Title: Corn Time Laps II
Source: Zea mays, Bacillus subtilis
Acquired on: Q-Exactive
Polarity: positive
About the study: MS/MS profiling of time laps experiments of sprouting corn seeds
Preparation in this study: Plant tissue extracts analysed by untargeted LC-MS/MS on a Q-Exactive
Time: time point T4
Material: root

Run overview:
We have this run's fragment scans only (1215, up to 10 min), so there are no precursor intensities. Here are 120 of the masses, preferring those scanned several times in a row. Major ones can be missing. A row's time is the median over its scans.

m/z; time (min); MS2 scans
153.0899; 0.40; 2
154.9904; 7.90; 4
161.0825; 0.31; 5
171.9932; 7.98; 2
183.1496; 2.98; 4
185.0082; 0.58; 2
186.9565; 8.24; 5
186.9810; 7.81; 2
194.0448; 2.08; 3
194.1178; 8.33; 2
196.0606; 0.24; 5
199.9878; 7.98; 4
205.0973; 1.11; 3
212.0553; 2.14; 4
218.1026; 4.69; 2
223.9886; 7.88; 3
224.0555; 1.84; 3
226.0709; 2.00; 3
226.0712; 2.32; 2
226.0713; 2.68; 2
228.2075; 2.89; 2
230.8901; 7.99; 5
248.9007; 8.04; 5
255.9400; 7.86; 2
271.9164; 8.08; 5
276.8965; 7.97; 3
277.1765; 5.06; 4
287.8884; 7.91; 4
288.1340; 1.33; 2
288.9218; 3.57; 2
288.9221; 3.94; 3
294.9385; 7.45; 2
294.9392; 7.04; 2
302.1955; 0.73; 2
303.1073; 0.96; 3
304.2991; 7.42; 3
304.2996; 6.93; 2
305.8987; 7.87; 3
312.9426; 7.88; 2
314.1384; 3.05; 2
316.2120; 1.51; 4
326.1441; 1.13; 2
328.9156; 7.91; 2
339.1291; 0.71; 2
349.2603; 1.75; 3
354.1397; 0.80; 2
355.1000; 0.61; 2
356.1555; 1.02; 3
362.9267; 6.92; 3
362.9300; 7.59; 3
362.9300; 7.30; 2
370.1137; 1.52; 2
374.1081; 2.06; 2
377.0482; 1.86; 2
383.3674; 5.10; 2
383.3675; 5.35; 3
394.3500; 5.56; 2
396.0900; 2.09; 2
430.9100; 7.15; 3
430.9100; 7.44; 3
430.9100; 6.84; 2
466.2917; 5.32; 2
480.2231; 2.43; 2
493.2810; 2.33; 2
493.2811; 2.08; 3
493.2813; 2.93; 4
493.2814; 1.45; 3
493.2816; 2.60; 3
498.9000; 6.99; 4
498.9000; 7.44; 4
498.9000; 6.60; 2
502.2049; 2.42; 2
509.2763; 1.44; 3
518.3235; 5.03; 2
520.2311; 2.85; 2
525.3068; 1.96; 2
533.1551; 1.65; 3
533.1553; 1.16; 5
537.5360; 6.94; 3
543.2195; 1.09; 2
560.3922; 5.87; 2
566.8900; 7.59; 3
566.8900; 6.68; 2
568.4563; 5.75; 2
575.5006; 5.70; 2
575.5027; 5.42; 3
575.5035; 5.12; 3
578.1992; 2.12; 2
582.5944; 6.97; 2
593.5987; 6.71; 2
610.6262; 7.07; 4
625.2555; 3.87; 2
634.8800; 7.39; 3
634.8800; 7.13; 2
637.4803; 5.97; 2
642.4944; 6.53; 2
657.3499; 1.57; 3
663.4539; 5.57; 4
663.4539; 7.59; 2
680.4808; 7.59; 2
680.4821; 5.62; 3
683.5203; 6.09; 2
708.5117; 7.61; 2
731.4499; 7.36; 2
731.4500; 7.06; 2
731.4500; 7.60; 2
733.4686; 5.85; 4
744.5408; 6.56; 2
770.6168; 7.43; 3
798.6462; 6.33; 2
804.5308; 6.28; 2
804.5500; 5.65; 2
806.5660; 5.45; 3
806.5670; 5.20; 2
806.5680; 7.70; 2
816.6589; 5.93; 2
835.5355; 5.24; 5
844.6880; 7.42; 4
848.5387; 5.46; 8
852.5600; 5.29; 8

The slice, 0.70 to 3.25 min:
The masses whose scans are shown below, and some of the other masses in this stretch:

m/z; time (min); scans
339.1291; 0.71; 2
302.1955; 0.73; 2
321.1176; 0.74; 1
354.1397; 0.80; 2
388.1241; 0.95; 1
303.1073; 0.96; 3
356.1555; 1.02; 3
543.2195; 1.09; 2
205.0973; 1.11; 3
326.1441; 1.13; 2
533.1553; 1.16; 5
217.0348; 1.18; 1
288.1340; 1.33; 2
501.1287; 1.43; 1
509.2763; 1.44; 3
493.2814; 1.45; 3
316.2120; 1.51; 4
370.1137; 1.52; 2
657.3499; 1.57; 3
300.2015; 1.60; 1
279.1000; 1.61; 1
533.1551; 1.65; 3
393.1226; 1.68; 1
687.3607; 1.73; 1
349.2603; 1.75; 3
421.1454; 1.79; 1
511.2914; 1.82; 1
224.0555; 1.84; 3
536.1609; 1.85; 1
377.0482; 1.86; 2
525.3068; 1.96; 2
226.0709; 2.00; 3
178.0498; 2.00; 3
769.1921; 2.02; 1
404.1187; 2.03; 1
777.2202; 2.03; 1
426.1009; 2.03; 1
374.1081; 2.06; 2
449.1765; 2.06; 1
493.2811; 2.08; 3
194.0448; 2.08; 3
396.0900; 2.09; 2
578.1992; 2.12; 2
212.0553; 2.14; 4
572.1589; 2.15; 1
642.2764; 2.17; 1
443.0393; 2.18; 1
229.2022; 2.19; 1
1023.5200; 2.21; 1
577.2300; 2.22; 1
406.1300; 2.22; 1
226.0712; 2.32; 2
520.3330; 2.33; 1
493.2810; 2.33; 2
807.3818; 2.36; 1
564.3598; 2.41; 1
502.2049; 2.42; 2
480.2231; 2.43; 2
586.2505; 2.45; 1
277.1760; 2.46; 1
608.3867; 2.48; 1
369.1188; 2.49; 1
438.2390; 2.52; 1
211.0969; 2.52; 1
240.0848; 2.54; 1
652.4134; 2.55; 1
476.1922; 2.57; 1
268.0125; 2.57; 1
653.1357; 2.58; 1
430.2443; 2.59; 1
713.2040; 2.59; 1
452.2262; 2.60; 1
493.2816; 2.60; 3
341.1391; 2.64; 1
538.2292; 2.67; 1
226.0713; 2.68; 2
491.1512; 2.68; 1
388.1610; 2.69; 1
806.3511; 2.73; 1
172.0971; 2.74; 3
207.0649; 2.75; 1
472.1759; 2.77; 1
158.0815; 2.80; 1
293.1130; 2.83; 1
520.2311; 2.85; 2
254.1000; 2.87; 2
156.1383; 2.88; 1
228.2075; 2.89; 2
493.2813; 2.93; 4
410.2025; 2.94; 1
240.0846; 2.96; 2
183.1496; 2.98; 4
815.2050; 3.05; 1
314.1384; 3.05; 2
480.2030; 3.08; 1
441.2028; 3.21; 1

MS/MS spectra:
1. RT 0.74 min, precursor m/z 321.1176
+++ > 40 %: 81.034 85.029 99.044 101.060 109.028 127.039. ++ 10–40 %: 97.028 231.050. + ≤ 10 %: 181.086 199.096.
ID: Likely formula C13H20O9 ([M+H]+, ion C13H21O9+).
Annotated peaks:
  231.050 = C9H11O7+ (C4H10O2 lost)
  199.096 = C10H15O4+
  181.086 = C10H13O3+
  127.039 = C6H7O3+
  109.028 = C6H5O2+
  101.060 = C5H9O2+
  99.044 = C5H7O2+
  97.028 = C5H5O2+
  85.029 = C4H5O2+
  81.034 = C5H5O+

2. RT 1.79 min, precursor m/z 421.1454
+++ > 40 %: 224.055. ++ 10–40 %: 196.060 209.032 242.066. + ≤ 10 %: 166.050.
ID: Likely formula C16H21NO11 ([M+NH4]+, ion C16H25N2O11+).
Annotated peaks:
  242.066 = C10H12NO6+
  224.055 = C10H10NO5+
  209.032 = C9H7NO5+•
  196.060 = C9H10NO4+
  166.050 = C8H8NO3+

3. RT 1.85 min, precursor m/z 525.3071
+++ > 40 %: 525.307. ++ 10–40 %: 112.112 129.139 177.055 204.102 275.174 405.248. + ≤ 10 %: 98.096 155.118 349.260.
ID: Likely formula C29H40N4O5 ([M+H]+, ion C29H41N4O5+).
Annotated peaks:
  525.307 = C29H41N4O5+ (precursor)
  349.260 = C19H33N4O2+
  204.102 = C12H14NO2+
  177.055 = C10H9O3+
  155.118 = C8H15N2O+
  129.139 = C7H17N2+
  112.112 = C7H14N+
  98.096 = C6H12N+
Structure candidates for C29H40N4O5 [M+H]+, most likely first:
  COc1cc(C=CC(=O)N(CCCNCCCCNCCCN)C(=O)C=Cc2ccc(O)cc2)ccc1O (16%)
  COc1cc(C=CC(=O)N2CCCCNCCCNC(c3ccc(O)cc3)CC(=O)NCCC2)ccc1O (in silico) (9%)
  none of these (75%)

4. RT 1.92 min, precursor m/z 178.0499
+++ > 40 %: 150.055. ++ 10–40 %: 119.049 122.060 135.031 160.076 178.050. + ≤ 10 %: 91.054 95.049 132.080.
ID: Ion formula C9H8NO3+; adduct and structure open.
Annotated peaks:
  178.050 = C9H8NO3+ (precursor)
  150.055 = C8H8NO2+ (CO lost)
  135.031 = C7H5NO2+•
  122.060 = C7H8NO+ (C2O2 lost)
  119.049 = C8H7O+ (CHNO2 lost)
  95.049 = C6H7O+ (C3HNO2 lost)

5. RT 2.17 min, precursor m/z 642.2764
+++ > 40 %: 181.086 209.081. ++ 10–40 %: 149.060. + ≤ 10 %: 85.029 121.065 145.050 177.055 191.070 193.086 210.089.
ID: Likely formula C30H40O14 ([M+NH4]+, ion C30H44NO14+).
Annotated peaks:
  209.081 = C11H13O4+
  193.086 = C11H13O3+
  181.086 = C10H13O3+
  177.055 = C10H9O3+
  149.060 = C9H9O2+
  121.065 = C8H9O+
  85.029 = C4H5O2+

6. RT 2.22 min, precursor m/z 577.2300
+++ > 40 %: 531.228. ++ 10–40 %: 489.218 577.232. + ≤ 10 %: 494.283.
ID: Formula candidates: C26H41O12S+, score 0.16.

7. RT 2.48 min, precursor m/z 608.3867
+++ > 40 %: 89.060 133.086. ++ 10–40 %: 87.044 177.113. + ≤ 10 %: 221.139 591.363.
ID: Level 3: C26H54O14 | [M+NH4]+ | HO-PEG13-OH or isomer | O(CCOCCOCCOCCO)CCOCCOCCOCCOCCOCCOCCOCCOCCO.
Annotated peaks:
  221.139 = C10H21O5+
  177.113 = C8H17O4+
  133.086 = C6H13O3+
  89.060 = C4H9O2+
  87.044 = C4H7O2+

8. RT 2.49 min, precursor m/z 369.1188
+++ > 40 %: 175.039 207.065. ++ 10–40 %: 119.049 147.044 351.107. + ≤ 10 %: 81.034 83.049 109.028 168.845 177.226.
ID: Ion formula C17H21O9+; adduct and structure open.
Annotated peaks:
  351.107 = C17H19O8+ (H2O lost)
  207.065 = C11H11O4+
  175.039 = C10H7O3+
  147.044 = C9H7O2+
  119.049 = C8H7O+
  109.028 = C6H5O2+
  83.049 = C5H7O+
  81.034 = C5H5O+

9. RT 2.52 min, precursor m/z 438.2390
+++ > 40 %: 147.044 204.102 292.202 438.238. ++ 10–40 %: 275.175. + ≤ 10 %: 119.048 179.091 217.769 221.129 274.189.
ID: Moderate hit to Dicoumaroyl Spermidine, O=C(C=Cc1ccc(O)cc1)NCCCCNCCCNC(=O)C=Cc1ccc(O)cc1; C25H31N3O4 as [M+H]+. The formula is firmer than the structure.
Annotated peaks:
  438.238 = C25H32N3O4+ (precursor)
  292.202 = C16H26N3O2+
  275.175 = C16H23N2O2+
  221.129 = C12H17N2O2+
  204.102 = C12H14NO2+
  147.044 = C9H7O2+
  119.048 = C8H7O+

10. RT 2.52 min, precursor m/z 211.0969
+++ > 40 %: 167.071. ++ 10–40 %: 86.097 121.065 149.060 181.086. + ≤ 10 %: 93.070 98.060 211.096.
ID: Losses from the precursor: CH2O to 181.086. Fragments with one fitting formula: 121.065 C8H9O+, 93.070 C7H9+.

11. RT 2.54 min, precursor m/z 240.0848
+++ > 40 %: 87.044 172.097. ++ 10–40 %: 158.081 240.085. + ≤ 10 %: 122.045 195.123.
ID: Fragments with one fitting formula: 172.097 C8H14NO3+, 158.081 C7H12NO3+, 87.044 C4H7O2+.

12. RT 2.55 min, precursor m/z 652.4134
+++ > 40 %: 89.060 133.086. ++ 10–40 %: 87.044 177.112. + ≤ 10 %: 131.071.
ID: Formula C28H58O15, ion [M+NH4]+. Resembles HO-PEG14-OH (OCCOCCOCCOCCOCCOCCOCCOCCOCCOCCOCCOCCOCCOCCO) but not peak for peak; possibly an isomer.
Annotated peaks:
  177.112 = C8H17O4+
  133.086 = C6H13O3+
  131.071 = C6H11O3+
  89.060 = C4H9O2+
  87.044 = C4H7O2+

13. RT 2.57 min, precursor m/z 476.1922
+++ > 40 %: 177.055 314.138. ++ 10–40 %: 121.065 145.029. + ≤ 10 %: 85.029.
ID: Ion formula C24H30NO9+; adduct and structure open.
Annotated peaks:
  314.138 = C18H20NO4+
  177.055 = C10H9O3+
  145.029 = C9H5O2+
  121.065 = C8H9O+

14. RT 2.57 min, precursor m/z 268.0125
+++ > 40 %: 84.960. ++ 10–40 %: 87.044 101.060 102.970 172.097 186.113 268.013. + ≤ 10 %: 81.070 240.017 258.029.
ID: Fragments with one fitting formula: 101.060 C5H9O2+, 87.044 C4H7O2+.

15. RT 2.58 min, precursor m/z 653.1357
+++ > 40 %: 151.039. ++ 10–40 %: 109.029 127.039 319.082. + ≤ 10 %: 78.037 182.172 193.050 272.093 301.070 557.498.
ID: Best ion formula, uncertain: C28H29O18+.
Annotated peaks:
  319.082 = C16H15O7+
  301.070 = C16H13O6+
  193.050 = C10H9O4+
  151.039 = C8H7O3+
  127.039 = C6H7O3+
  109.029 = C6H5O2+

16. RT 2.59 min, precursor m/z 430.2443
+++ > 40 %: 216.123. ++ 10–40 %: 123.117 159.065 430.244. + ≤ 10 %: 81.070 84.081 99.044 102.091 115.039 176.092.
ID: [M+H]+ of C21H35NO8, probably COC(=O)CCC(=O)OCCN1C(C)(C)CC(OC(=O)CCC(=O)OC)CC1(C)C.
Annotated peaks:
  430.244 = C21H36NO8+ (precursor)
  216.123 = C10H18NO4+
  159.065 = C7H11O4+ from *CCOC(=O)CCC(=O)OC
  123.117 = C9H15+
  115.039 = C5H7O3+ from *C(=O)CCC(=O)OC
  102.091 = C5H12NO+
  99.044 = C5H7O2+
  84.081 = C5H10N+ tetrahydropyridinium (piperidine type)
  81.070 = C6H9+
Structure candidates for C21H35NO8 [M+H]+, most likely first:
  COC(=O)CCC(=O)OCCN1C(C)(C)CC(OC(=O)CCC(=O)OC)CC1(C)C (78%)
  none of these (22%)

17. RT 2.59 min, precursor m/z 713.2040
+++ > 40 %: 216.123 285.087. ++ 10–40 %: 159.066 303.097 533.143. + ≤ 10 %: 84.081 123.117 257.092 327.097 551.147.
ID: Formula candidates: C30H37N2O18+, score 0.81. Assuming C30H37N2O18+: fragment formulas: 533.143 C29H25O10+, 327.097 C17H15N2O5+, 303.097 C15H15N2O5+, 285.087 C15H13N2O4+, 257.092 C14H13N2O3+, 216.123 C10H18NO4+, 159.066 C7H11O4+, 123.117 C9H15+, 84.081 C5H10N+.

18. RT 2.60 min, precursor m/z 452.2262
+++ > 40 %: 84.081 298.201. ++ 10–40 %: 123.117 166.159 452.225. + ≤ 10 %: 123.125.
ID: Comes out with scan 16, and the two masses fit one molecule, C21H35NO8, as [M+H]+ there and [M+Na]+ here. [M+Na]+ of C21H35NO8; best candidate, uncertain: COC(=O)CCC(=O)OCCN1C(C)(C)CC(OC(=O)CCC(=O)OC)CC1(C)C.
Annotated peaks:
  452.225 = C21H35NNaO8+ (precursor)
  298.201 = C16H28NO4+
  166.159 = C11H20N+
  123.117 = C9H15+
  84.081 = C5H10N+
Structure candidates for C21H35NO8 [M+Na]+, most likely first:
  COC(=O)CCC(=O)OCCN1C(C)(C)CC(OC(=O)CCC(=O)OC)CC1(C)C (52%)
  none of these (48%)

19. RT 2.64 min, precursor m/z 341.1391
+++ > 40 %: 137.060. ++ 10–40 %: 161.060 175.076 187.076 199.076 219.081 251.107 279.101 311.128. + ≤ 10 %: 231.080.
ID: Ion formula C20H21O5+; adduct and structure open.
Annotated peaks:
  311.128 = C19H19O4+ (CH2O lost)
  279.101 = C18H15O3+ (C2H6O2 lost)
  251.107 = C17H15O2+ (C3H6O3 lost)
  231.080 = C17H11O+
  219.081 = C16H11O+
  199.076 = C13H11O2+
  187.076 = C12H11O2+
  175.076 = C11H11O2+
  161.060 = C10H9O2+
  137.060 = C8H9O2+

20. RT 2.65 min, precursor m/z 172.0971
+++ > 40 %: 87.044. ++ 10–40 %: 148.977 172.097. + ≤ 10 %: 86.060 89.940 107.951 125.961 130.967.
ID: Best ion formula, uncertain: C8H14NO3+. May be an in-source fragment.
Annotated peaks:
  172.097 = C8H14NO3+ (precursor)
  87.044 = C4H7O2+ (C4H7NO lost)
  86.060 = C4H8NO+ (C4H6O2 lost)

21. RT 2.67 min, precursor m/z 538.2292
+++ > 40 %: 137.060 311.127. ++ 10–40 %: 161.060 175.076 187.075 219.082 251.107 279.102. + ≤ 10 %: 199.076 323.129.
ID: Formula C26H32O11, ion [M+NH4]+. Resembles Dehydrodiconiferyl alcohol 4-O-beta-D-glucopyranoside (COc1cc(C2Oc3c(OC)cc(C=CCO)cc3C2CO)ccc1OC1OC(CO)C(O)C(O)C1O) but not peak for peak; possibly an isomer.
Annotated peaks:
  311.127 = C19H19O4+
  279.102 = C18H15O3+
  251.107 = C17H15O2+
  199.076 = C13H11O2+
  187.075 = C12H11O2+
  175.076 = C11H11O2+
  161.060 = C10H9O2+
  137.060 = C8H9O2+

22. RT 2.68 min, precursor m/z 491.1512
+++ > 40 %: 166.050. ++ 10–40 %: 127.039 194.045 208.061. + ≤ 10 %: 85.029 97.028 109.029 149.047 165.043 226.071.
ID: Likely formula C19H23NO13 ([M+NH4]+, ion C19H27N2O13+).
Annotated peaks:
  226.071 = C10H12NO5+
  208.061 = C10H10NO4+
  194.045 = C9H8NO4+
  166.050 = C8H8NO3+
  127.039 = C6H7O3+
  109.029 = C6H5O2+
  85.029 = C4H5O2+
Structure candidates for C19H23NO13 [M+NH4]+, most likely first:
  COc1ccc2c(c1)OC(OC1OC(COC(=O)CC(=O)O)C(O)C(O)C1O)C(=O)N2OC (in silico) (15%)
  none of these (85%)

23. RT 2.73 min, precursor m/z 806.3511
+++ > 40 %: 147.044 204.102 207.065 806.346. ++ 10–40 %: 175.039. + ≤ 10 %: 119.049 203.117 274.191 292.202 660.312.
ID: Likely formula C42H51N3O13 ([M+H]+, ion C42H52N3O13+).
Annotated peaks:
  806.346 = C42H52N3O13+ (precursor)
  660.312 = C33H46N3O11+
  292.202 = C16H26N3O2+
  274.191 = C16H24N3O+
  207.065 = C11H11O4+
  204.102 = C12H14NO2+
  175.039 = C10H7O3+
  147.044 = C9H7O2+
  119.049 = C8H7O+

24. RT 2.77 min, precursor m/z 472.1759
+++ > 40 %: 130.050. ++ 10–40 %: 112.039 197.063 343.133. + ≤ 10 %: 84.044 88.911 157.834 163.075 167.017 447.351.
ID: Best ion formula, uncertain: C20H30N3O8S+.
Annotated peaks:
  343.133 = C15H23N2O5S+
  197.063 = C10H13O2S+
  163.075 = C10H11O2+
  130.050 = C5H8NO3+
  112.039 = C5H6NO2+
  84.044 = C4H6NO+

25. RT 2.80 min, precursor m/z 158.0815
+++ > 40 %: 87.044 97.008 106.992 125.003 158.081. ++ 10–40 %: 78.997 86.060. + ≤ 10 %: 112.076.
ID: Best ion formula, uncertain: C7H12NO3+. Much of the strong signal is not assigned to this ion.

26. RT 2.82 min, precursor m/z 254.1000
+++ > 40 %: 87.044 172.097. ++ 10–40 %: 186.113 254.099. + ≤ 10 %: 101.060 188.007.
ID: [M+Na]+ of C10H17NO5; best candidate, uncertain: 2-[acetyl(2-acetyloxyethyl)amino]ethyl acetate, CC(=O)OCCN(CCOC(C)=O)C(C)=O.
Annotated peaks:
  254.099 = C10H17NNaO5+ (precursor)
  186.113 = C9H16NO3+ (CHNaO2 lost)
  172.097 = C8H14NO3+ (C2H3NaO2 lost)
  101.060 = C5H9O2+
  87.044 = C4H7O2+
Structure candidates for C10H17NO5 [M+Na]+, most likely first:
  2-[acetyl(2-acetyloxyethyl)amino]ethyl acetate, CC(=O)OCCN(CCOC(C)=O)C(C)=O (65%)
  none of these (35%)

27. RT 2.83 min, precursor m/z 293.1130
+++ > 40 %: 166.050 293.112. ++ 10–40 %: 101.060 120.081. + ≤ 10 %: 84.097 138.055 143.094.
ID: Formula candidates: C14H17N2O5+, score 0.87. The first would be C14H16N2O5 as [M+H]+. Assuming C14H17N2O5+: assigned product ions: 166.050 C8H8NO3+, 138.055 C7H8NO2+, 120.081 C8H10N+, 101.060 C5H9O2+.

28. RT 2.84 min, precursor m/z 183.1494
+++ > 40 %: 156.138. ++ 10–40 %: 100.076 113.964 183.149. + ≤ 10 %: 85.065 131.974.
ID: Likely formula C10H18N2O ([M+H]+, ion C10H19N2O+).
Annotated peaks:
  183.149 = C10H19N2O+ (precursor)
  156.138 = C9H18NO+ (HCN lost)
  100.076 = C5H10NO+ (C5H9N lost)
  85.065 = C5H9O+ (C5H10N2 lost)

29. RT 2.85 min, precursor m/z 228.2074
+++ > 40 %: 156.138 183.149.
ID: Best ion formula, uncertain: C12H26N3O+.
Annotated peaks:
  183.149 = C10H19N2O+ (C2H7N lost)
  156.138 = C9H18NO+ (C3H8N2 lost)

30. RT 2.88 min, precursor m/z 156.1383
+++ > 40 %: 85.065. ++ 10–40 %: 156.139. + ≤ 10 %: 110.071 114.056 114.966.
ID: Ion formula C9H18NO+; adduct and structure open.
Annotated peaks:
  156.139 = C9H18NO+ (precursor)
  85.065 = C5H9O+ (C4H9N lost)

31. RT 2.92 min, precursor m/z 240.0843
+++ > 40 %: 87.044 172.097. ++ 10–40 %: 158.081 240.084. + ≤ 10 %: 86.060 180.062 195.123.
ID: Best ion formula, uncertain: C9H15NNaO5+. This ion alone may not settle the call.
Annotated peaks:
  240.084 = C9H15NNaO5+ (precursor)
  172.097 = C8H14NO3+ (CHNaO2 lost)
  158.081 = C7H12NO3+ (C2H3NaO2 lost)
  87.044 = C4H7O2+
  86.060 = C4H8NO+

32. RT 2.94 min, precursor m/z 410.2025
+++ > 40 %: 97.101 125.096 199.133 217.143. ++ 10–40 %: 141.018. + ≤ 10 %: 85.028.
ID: Likely formula C17H28O10 ([M+NH4]+, ion C17H32NO10+).
Annotated peaks:
  217.143 = C11H21O4+
  199.133 = C11H19O3+
  141.018 = C6H5O4+
  125.096 = C8H13O+
  97.101 = C7H13+

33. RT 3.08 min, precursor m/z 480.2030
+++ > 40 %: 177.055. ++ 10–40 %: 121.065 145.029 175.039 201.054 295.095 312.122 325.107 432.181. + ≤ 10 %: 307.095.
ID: Likely formula C27H29NO7 ([M+H]+, ion C27H30NO7+).
Annotated peaks:
  432.181 = C26H26NO5+ (CH4O2 lost)
  325.107 = C19H17O5+
  312.122 = C18H18NO4+
  201.054 = C12H9O3+
  177.055 = C10H9O3+
  175.039 = C10H7O3+
  145.029 = C9H5O2+
  121.065 = C8H9O+
Structure candidates for C27H29NO7 [M+H]+, most likely first:
  COc1cc(C=CC(=O)NCCc2ccc(O)cc2)ccc1OC(CO)C(O)c1ccc(O)cc1 (in silico) (16%)
  none of these (84%)

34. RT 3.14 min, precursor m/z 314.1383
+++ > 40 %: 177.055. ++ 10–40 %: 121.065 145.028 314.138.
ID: Level 2: feruloyltyramine | C18H19NO4 | [M+H]+ | COc1cc(C=CC(=O)NCCc2ccc(O)cc2)ccc1O.
Annotated peaks:
  314.138 = C18H20NO4+ (precursor)
  177.055 = C10H9O3+ feruloyl acylium
  145.028 = C9H5O2+
  121.065 = C8H9O+ from *CCc1ccc(O)cc1

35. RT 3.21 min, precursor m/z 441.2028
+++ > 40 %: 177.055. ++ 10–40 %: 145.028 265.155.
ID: [M+H]+ of C24H28N2O6: Diferuloyl putrescine, COc1cc(C=CC(=O)NCCCCNC(=O)C=Cc2ccc(O)c(OC)c2)ccc1O.
Annotated peaks:
  265.155 = C14H21N2O3+ from *NCCCCNC(=O)C=Cc1ccc(O)c(OC)c1
  177.055 = C10H9O3+ feruloyl acylium
  145.028 = C9H5O2+
Structure candidates for C24H28N2O6 [M+H]+, most likely first:
  Diferuloyl putrescine, COc1cc(C=CC(=O)NCCCCNC(=O)C=Cc2ccc(O)c(OC)c2)ccc1O (94%)
  none of these (6%)

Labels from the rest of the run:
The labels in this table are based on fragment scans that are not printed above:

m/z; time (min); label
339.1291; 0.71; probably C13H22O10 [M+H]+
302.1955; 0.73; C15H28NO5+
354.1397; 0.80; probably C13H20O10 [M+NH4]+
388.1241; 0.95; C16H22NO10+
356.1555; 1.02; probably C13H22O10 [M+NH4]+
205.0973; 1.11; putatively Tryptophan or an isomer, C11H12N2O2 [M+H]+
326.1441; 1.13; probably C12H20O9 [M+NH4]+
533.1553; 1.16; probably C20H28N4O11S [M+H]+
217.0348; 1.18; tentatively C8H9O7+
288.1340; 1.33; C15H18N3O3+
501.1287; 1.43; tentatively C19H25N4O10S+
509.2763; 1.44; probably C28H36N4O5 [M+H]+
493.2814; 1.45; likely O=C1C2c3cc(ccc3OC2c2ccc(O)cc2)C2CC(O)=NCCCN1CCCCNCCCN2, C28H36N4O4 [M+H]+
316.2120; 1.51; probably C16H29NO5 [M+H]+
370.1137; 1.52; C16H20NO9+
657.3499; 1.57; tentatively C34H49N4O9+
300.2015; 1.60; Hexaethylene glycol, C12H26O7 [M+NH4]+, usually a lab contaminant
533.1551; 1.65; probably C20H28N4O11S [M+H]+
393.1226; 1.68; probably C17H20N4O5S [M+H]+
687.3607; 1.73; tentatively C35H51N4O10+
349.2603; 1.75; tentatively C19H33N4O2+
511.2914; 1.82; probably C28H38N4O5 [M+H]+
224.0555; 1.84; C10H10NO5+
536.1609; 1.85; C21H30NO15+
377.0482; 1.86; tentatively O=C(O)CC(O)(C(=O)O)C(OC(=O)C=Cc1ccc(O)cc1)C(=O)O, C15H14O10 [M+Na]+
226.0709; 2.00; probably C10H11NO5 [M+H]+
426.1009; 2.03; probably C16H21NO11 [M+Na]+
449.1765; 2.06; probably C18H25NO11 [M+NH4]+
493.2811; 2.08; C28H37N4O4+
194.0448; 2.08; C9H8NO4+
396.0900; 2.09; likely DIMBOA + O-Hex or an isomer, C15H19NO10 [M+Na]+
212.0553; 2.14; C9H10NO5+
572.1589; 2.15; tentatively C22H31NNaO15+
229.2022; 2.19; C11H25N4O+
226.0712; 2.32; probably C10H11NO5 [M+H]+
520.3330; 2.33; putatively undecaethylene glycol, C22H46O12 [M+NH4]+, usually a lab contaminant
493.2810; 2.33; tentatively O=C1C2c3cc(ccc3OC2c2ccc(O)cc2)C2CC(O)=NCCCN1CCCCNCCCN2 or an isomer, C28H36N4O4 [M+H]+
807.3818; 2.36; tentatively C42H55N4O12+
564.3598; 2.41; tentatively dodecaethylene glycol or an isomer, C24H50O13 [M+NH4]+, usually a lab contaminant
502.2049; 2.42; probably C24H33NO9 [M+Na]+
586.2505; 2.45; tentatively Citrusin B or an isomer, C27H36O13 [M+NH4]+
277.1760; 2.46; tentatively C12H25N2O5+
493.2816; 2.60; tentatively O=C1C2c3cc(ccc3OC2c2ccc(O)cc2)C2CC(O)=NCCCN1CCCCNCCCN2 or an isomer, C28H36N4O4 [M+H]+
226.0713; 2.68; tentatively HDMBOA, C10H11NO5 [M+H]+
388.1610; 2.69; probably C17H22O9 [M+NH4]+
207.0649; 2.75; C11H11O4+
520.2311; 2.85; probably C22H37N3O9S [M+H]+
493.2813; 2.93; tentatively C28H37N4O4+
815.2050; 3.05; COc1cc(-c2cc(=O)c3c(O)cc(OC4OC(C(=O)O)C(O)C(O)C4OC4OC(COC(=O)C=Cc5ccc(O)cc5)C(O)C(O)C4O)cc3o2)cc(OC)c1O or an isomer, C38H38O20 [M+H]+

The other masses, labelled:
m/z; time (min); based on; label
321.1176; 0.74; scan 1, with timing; probably [M+H-H2O]+ of the molecule that gives 339.1291 (C13H22O10)
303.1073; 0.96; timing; probably [M+H-2H2O]+ of the molecule that gives 356.1555 (C13H22O10)
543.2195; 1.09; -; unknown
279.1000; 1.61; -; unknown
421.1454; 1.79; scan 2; probably C16H21NO11 [M+NH4]+
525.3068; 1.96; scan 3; probably C29H40N4O5 [M+H]+
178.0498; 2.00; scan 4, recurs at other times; C9H8NO3+ (perhaps background, or a peak's tail)
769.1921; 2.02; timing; probably [2M+Na]+ of the molecule that gives 396.0900 (likely DIMBOA + O-Hex or an isomer)
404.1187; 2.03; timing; probably [M+H]+ of the molecule that gives 426.1009 (C16H21NO11)
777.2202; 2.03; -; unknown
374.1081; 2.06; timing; probably [M+H]+ of the molecule that gives 396.0900 (likely DIMBOA + O-Hex or an isomer)
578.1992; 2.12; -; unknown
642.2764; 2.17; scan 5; probably C30H40O14 [M+NH4]+
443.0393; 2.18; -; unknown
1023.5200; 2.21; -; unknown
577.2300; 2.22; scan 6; unknown
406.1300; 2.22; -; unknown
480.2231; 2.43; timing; probably [M+H]+ of the molecule that gives 502.2049 (C24H33NO9)
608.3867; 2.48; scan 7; tentatively HO-PEG13-OH or an isomer, C26H54O14 [M+NH4]+, usually a lab contaminant
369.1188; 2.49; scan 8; C17H21O9+
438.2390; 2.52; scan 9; tentatively Dicoumaroyl Spermidine or an isomer, C25H31N3O4 [M+H]+
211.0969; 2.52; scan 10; unknown
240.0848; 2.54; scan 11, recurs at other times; unknown (perhaps background, or a peak's tail)
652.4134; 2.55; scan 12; tentatively HO-PEG14-OH or an isomer, C28H58O15 [M+NH4]+, usually a lab contaminant
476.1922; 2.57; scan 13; C24H30NO9+
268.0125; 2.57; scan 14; unknown
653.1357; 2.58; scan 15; tentatively C28H29O18+
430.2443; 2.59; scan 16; likely COC(=O)CCC(=O)OCCN1C(C)(C)CC(OC(=O)CCC(=O)OC)CC1(C)C, C21H35NO8 [M+H]+, usually a lab contaminant
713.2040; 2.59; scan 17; unknown
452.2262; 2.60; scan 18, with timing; probably [M+Na]+ of the molecule that gives 430.2443 (C21H35NO8), usually a lab contaminant
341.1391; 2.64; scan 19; C20H21O5+
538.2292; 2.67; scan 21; tentatively Dehydrodiconiferyl alcohol 4-O-beta-D-glucopyranoside or an isomer, C26H32O11 [M+NH4]+
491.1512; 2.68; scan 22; probably C19H23NO13 [M+NH4]+
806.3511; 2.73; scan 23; probably C42H51N3O13 [M+H]+
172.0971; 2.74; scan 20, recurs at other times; tentatively C8H14NO3+ (perhaps background, or a peak's tail)
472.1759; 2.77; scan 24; tentatively C20H30N3O8S+
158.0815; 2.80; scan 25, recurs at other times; tentatively C7H12NO3+ (the spectrum may be mixed) (perhaps background, or a peak's tail)
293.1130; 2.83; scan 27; unknown
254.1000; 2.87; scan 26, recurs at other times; tentatively 2-[acetyl(2-acetyloxyethyl)amino]ethyl acetate, C10H17NO5 [M+Na]+, usually a lab contaminant (perhaps background, or a peak's tail)
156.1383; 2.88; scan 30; C9H18NO+
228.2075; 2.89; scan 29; tentatively C12H26N3O+
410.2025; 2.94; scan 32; probably C17H28O10 [M+NH4]+
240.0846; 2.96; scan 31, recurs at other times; tentatively C9H15NNaO5+ (perhaps background, or a peak's tail)
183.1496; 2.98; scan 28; probably C10H18N2O [M+H]+
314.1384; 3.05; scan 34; putatively feruloyltyramine, C18H19NO4 [M+H]+
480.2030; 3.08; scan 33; probably C27H29NO7 [M+H]+
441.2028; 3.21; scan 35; Diferuloyl putrescine, C24H28N2O6 [M+H]+

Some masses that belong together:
- At 0.71 min, 2 masses probably come from one molecule, C13H22O10: 339.1291 [M+H]+ and 321.1176 [M+H-H2O]+.
- At 1.02 min, 2 masses probably come from one molecule, C13H22O10: 356.1555 [M+NH4]+ and 303.1073 [M+H-2H2O]+.
- At 2.03 min, 2 masses probably come from one molecule, C16H21NO11: 426.1009 [M+Na]+ and 404.1187 [M+H]+.
- At 2.09 min, 3 masses probably come from one molecule, likely DIMBOA + O-Hex or an isomer (C15H19NO10): 396.0900 [M+Na]+, 374.1081 [M+H]+ and 769.1921 [2M+Na]+.
- At 2.42 min, 2 masses probably come from one molecule, C24H33NO9: 502.2049 [M+Na]+ and 480.2231 [M+H]+.
- At 2.59 min, 2 masses probably come from one molecule, likely COC(=O)CCC(=O)OCCN1C(C)(C)CC(OC(=O)CCC(=O)OC)CC1(C)C (C21H35NO8), usually a lab contaminant: 430.2443 [M+H]+ and 452.2262 [M+Na]+.